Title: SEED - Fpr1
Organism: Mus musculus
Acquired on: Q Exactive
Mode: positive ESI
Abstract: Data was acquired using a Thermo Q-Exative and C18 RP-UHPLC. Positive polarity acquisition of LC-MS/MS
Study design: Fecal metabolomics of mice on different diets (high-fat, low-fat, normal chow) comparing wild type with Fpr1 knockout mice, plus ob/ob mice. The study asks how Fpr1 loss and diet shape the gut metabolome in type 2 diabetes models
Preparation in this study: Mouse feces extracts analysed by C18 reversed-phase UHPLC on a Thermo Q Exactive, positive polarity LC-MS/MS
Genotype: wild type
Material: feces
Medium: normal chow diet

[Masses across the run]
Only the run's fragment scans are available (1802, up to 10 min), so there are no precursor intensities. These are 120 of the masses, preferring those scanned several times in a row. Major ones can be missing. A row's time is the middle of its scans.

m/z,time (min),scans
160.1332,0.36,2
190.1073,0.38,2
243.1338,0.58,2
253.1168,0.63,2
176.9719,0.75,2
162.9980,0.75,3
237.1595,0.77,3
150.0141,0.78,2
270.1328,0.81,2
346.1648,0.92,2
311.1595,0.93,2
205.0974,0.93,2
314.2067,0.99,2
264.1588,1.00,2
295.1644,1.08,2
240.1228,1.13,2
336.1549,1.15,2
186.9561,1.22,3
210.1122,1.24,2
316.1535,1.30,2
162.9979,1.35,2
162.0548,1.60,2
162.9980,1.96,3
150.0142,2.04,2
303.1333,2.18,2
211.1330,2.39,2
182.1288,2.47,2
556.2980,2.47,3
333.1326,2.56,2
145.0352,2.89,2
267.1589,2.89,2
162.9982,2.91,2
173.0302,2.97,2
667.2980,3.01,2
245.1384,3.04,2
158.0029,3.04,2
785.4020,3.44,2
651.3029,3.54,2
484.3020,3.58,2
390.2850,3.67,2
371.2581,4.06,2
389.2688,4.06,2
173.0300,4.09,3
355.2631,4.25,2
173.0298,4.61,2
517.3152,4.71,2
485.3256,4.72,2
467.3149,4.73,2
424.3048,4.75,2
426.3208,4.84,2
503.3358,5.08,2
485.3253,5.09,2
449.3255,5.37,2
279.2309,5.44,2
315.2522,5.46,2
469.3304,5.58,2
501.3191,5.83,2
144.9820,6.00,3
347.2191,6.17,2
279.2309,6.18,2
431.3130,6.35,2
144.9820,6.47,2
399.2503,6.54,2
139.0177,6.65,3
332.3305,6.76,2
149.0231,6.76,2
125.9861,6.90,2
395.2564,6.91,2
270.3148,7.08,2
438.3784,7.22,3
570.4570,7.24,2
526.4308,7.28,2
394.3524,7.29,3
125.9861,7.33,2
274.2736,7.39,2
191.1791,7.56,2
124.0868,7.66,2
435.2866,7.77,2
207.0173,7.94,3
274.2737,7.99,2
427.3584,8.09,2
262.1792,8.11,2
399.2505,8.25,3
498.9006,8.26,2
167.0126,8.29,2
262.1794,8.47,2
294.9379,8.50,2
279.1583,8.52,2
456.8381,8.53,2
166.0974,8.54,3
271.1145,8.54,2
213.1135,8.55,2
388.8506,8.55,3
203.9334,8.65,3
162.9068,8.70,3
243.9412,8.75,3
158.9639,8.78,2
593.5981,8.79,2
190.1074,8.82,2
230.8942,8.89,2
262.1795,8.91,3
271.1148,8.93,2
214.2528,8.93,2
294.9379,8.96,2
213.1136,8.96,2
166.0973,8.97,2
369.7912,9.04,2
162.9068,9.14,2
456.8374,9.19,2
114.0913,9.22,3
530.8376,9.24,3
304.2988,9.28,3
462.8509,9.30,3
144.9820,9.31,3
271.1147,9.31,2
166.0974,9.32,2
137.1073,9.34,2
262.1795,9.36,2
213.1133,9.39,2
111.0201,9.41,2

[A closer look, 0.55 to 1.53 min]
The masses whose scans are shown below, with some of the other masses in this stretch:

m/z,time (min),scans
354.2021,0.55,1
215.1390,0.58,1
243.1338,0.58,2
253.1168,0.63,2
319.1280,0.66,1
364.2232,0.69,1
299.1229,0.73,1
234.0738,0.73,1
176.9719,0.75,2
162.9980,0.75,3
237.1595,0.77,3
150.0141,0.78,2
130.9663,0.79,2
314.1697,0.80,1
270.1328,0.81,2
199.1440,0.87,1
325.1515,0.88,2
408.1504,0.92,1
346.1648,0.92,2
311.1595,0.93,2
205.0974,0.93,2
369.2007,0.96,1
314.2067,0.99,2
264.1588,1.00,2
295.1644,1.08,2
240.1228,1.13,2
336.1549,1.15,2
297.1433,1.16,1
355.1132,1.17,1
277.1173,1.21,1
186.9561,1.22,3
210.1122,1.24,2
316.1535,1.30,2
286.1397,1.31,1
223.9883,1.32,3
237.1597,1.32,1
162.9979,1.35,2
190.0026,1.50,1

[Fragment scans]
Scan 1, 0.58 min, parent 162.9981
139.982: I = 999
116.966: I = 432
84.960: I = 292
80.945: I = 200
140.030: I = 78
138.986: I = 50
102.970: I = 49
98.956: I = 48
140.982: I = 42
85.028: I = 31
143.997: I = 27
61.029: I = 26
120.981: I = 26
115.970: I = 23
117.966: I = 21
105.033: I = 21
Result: Likely inorganic or metal-containing ion. A better scan would help confirm this. Confidence 0.78.

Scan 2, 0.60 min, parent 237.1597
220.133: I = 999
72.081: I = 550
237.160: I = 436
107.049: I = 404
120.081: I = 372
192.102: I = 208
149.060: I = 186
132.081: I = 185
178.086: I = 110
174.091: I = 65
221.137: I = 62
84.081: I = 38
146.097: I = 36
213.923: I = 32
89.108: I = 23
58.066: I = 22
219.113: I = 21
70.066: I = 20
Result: Tentatively N-(4-aminobutyl)-3-(4-hydroxyphenyl)propanimidic acid, NCCCCNC(=O)CCc1ccc(O)cc1 (C13H20N2O2, [M+H]+). Confidence 0.63.
Candidates for C13H20N2O2 [M+H]+, with the chance of each:
  N-(4-aminobutyl)-3-(4-hydroxyphenyl)propanimidic acid, NCCCCNC(=O)CCc1ccc(O)cc1: 63%
  N-(4-aminobutyl)-3-(2-hydroxyphenyl)propanamide, NCCCCNC(=O)CCc1ccccc1O: 5%
  not listed: 32%
Peak assignments:
  72.081 = C4H10N+
  107.049 = C7H7O+
  120.081 = C8H10N+
  132.081 = C9H10N+
  149.060 = C9H9O2+ (C4H12N2 lost)
  174.091 = C11H12NO+
  178.086 = C10H12NO2+ (C3H9N lost)
  192.102 = C11H14NO2+ (C2H7N lost)
  220.133 = C13H18NO2+ (NH3 lost)
  237.160 = precursor

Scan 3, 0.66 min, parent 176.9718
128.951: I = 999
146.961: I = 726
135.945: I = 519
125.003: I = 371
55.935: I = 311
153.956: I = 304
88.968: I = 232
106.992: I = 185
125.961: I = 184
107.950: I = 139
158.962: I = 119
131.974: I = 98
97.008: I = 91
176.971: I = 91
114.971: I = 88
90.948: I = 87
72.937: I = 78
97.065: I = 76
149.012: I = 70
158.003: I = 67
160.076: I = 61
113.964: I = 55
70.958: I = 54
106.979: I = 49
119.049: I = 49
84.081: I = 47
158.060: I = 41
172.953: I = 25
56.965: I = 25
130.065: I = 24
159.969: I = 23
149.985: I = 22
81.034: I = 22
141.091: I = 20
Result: Likely inorganic or metal-containing ion. Confidence 0.80.

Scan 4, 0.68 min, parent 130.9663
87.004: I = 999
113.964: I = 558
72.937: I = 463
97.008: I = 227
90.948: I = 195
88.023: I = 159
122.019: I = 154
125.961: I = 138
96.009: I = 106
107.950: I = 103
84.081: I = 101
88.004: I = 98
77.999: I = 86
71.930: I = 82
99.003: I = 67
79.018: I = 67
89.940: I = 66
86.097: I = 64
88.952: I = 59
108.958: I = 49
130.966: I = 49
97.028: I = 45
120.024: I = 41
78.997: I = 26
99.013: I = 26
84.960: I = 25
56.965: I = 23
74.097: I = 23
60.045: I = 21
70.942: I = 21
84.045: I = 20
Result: Likely iron adduct ion: FeC2H5NO2+. Confidence 0.97.

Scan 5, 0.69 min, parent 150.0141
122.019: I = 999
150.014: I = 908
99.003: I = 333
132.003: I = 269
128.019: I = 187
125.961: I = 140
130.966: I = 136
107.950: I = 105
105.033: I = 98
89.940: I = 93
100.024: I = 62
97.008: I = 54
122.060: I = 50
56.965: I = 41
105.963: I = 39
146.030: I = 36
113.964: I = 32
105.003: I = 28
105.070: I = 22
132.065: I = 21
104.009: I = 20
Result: Losses from the precursor: H2O to 132.003, CO to 122.019. Formula: undetermined. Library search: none.

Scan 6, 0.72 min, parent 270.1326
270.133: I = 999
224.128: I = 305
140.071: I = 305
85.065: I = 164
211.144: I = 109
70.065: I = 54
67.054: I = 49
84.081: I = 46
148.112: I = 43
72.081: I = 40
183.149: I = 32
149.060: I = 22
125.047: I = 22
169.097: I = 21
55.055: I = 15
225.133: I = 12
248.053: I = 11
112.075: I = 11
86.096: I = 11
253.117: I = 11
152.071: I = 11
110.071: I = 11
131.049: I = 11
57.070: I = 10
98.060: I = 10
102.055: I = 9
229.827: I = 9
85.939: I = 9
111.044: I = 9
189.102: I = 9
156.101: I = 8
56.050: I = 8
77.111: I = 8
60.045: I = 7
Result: Ion formula probably C13H20NO5+. Confidence 0.82.
Peak assignments:
  55.055 = C4H7+
  67.054 = C5H7+
  70.065 = C4H8N+
  72.081 = C4H10N+
  84.081 = C5H10N+
  85.065 = C5H9O+
  140.071 = C7H10NO2+
  148.112 = C10H14N+
  149.060 = C9H9O2+
  224.128 = C12H18NO3+ (CH2O2 lost)
  270.133 = precursor

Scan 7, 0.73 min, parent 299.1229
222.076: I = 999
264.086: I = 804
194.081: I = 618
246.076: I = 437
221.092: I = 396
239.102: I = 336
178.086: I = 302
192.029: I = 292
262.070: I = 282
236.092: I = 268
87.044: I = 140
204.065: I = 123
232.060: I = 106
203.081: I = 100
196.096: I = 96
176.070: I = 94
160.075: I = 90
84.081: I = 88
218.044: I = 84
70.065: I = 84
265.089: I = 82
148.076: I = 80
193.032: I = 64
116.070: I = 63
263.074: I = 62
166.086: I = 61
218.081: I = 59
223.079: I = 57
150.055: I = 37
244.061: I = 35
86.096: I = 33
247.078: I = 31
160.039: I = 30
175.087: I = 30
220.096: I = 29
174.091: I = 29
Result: Ion formula probably C13H19N2O6+. Confidence 0.74.
Candidates for C13H15NO6 [M+NH4]+, with the chance of each:
  O=C(O)CCc1cc(O)c2n(c1=O)C(C(=O)O)CCC2: 16%
  not listed: 84%
Peak assignments:
  70.065 = C4H8N+
  84.081 = C5H10N+
  87.044 = C4H7O2+
  116.070 = C5H10NO2+
  148.076 = C9H10NO+
  160.075 = C10H10NO+
  166.086 = C9H12NO2+
  176.070 = C10H10NO2+
  178.086 = C10H12NO2+
  194.081 = C10H12NO3+
  196.096 = C10H14NO3+
  203.081 = C11H11N2O2+
  204.065 = C11H10NO3+
  218.044 = C11H8NO4+
  218.081 = C12H12NO3+
  221.092 = C11H13N2O3+ (C2H6O3 lost)
  222.076 = C11H12NO4+ (C2H7NO2 lost)
  232.060 = C12H10NO4+
  236.092 = C12H14NO4+ (CH5NO2 lost)
  239.102 = C11H15N2O4+ (C2H4O2 lost)
  246.076 = C13H12NO4+ (2 H2O + NH3 lost)
  264.086 = C13H14NO5+ (H2O + NH3 lost)

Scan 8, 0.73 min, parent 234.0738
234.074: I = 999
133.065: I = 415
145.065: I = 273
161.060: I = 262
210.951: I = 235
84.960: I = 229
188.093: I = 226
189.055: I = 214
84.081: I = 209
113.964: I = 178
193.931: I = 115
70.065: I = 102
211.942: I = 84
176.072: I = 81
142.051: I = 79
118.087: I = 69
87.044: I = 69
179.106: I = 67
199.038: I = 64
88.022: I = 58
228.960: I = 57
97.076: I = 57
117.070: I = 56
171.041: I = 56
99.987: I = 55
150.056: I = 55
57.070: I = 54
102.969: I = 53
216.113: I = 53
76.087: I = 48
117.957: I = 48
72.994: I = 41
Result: Composition C10H13NNaO4+; not identified further. This ion alone may not settle the call.

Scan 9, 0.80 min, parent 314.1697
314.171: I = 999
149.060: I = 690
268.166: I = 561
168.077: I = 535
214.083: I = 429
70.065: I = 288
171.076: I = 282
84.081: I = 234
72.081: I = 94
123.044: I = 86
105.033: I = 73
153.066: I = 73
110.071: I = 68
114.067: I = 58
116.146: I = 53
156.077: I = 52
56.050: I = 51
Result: Tentative formulas, best first: C14H24N3O5+ 0.55. The first would be C14H23N3O5 as [M+H]+. If C14H24N3O5+: assigned ions: 268.166 C13H22N3O3+, 214.083 C8H12N3O4+, 171.076 C7H11N2O3+, 168.077 C7H10N3O2+, 156.077 C6H10N3O2+, 153.066 C7H9N2O2+, 149.060 C9H9O2+, 123.044 C7H7O2+, 114.067 C4H8N3O+, 110.071 C5H8N3+, 105.033 C7H5O+, 84.081 C5H10N+, 72.081 C4H10N+, 70.065 C4H8N+, 56.050 C3H6N+. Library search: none.

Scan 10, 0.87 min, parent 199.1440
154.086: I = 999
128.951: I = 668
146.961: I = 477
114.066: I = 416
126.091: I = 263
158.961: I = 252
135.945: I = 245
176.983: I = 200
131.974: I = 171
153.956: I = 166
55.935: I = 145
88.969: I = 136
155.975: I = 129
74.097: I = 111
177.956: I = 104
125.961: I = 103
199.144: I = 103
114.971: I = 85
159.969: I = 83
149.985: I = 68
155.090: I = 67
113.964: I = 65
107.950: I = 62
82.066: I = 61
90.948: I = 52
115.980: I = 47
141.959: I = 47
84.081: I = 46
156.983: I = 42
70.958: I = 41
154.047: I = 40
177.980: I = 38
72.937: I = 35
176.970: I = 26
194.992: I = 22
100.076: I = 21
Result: Likely formula C10H18N2O2 ([M+H]+, ion C10H19N2O2+). Much of the strong signal is not assigned to this ion.

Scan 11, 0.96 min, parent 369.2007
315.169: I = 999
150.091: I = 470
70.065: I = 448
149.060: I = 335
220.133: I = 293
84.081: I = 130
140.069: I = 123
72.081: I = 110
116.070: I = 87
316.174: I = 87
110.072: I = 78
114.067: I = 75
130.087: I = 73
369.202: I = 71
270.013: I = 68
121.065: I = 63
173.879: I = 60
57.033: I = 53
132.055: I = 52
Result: Losses from the precursor: 3 H2O to 315.169. Small ions: 150.091 C9H12NO+, 130.087 C6H12NO2+, 121.065 C8H9O+, 116.070 C5H10NO2+, 84.081 C5H10N+, 72.081 C4H10N+, 70.065 C4H8N+, 57.033 C3H5O+. Possible markers: 70.065 (proline immonium). Tentative formulas, best first: C18H29N2O6+ 0.30. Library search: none.

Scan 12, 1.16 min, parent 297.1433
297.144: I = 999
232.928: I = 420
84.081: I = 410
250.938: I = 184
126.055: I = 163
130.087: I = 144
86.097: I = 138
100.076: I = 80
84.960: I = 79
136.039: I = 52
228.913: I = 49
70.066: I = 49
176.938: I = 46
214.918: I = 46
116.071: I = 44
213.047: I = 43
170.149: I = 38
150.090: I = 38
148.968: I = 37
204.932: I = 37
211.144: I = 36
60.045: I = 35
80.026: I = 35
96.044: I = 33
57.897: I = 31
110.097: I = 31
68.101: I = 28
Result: Ion formula probably C14H21N2O5+. A better scan would help confirm this. Confidence 0.90.
Peak assignments:
  60.045 = C2H6NO+
  70.066 = C4H8N+
  84.081 = C5H10N+
  86.097 = C5H12N+
  96.044 = C5H6NO+
  100.076 = C5H10NO+
  110.097 = C7H12N+
  116.071 = C5H10NO2+
  126.055 = C6H8NO2+
  130.087 = C6H12NO2+
  136.039 = C7H6NO2+
  150.090 = C9H12NO+
  211.144 = C11H19N2O2+ (C3H2O3 lost)
  297.144 = precursor

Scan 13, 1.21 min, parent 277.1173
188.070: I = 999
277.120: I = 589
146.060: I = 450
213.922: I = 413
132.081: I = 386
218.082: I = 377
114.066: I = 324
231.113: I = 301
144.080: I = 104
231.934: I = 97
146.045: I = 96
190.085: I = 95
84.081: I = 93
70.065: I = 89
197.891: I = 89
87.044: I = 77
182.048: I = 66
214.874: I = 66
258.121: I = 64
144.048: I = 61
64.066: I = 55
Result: Losses from the precursor: CH2O2 to 231.113. Small ions: 144.080 C10H10N+, 132.081 C9H10N+, 114.066 C4H8N3O+, 87.044 C4H7O2+, 84.081 C5H10N+, 70.065 C4H8N+. Formula: undetermined. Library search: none.

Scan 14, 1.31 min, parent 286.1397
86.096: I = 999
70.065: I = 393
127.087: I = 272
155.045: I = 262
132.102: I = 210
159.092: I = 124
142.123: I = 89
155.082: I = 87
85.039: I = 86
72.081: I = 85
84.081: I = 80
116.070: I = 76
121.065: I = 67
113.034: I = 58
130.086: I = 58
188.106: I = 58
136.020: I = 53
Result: Likely formula C12H19N3O5 ([M+H]+, ion C12H20N3O5+). Confidence 0.87.
Candidates for C12H19N3O5 [M+H]+, with the chance of each:
  CC(C)CC(NC(=O)CCC1NC(=O)NC1=O)C(=O)O: 25%
  not listed: 75%
Peak assignments:
  70.065 = C4H8N+
  72.081 = C4H10N+
  84.081 = C5H10N+
  85.039 = C3H5N2O+
  86.096 = C5H12N+
  113.034 = C4H5N2O2+
  116.070 = C5H10NO2+
  121.065 = C8H9O+
  127.087 = C6H11N2O+
  130.086 = C6H12NO2+
  132.102 = C6H14NO2+
  142.123 = C8H16NO+
  155.045 = C6H7N2O3+
  155.082 = C7H11N2O2+
  159.092 = C10H11N2+

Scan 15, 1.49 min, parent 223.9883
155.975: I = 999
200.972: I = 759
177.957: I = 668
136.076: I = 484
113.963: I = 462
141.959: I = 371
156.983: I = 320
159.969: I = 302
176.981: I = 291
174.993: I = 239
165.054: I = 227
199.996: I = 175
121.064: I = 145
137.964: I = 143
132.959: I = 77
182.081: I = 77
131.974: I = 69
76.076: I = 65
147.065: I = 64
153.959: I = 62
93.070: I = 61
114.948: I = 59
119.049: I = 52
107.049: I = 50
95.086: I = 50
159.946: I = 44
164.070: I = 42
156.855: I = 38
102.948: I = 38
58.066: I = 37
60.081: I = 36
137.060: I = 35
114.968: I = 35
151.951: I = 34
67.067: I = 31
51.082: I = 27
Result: Likely inorganic or metal-containing ion. Confidence 0.80.

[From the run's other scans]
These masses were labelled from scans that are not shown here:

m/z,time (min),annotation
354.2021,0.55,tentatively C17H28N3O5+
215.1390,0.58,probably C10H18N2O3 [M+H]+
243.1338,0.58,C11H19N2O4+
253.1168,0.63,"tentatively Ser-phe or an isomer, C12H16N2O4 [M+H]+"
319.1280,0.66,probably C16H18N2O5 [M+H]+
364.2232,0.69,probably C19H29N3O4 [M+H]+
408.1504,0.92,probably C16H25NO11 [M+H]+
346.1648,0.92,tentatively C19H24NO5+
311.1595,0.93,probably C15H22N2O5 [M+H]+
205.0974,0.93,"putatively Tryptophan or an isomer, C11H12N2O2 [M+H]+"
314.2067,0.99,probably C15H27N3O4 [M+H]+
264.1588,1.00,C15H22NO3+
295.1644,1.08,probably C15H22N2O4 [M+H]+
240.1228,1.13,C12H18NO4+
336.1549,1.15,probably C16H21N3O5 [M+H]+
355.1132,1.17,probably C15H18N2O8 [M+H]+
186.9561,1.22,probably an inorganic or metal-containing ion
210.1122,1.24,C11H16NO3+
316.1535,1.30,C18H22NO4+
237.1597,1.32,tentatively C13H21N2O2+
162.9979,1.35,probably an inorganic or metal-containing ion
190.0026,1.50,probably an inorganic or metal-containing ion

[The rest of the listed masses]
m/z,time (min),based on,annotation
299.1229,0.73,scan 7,tentatively C13H19N2O6+
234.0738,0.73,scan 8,probably C10H13NNaO4+
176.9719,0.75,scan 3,probably an inorganic or metal-containing ion
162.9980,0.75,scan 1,probably an inorganic or metal-containing ion
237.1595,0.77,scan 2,"tentatively N-(4-aminobutyl)-3-(4-hydroxyphenyl)propanimidic acid, C13H20N2O2 [M+H]+"
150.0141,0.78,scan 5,unlabelled
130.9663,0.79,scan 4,probably an iron adduct ion
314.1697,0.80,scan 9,unlabelled
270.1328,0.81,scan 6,tentatively C13H20NO5+
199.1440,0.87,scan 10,probably C10H18N2O2 [M+H]+ (the spectrum may be mixed)
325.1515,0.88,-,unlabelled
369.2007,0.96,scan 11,unlabelled
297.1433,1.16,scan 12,tentatively C14H21N2O5+
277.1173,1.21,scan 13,unlabelled
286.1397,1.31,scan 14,probably C12H19N3O5 [M+H]+
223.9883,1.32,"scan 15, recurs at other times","probably an inorganic or metal-containing ion (perhaps background, or a peak's tail)"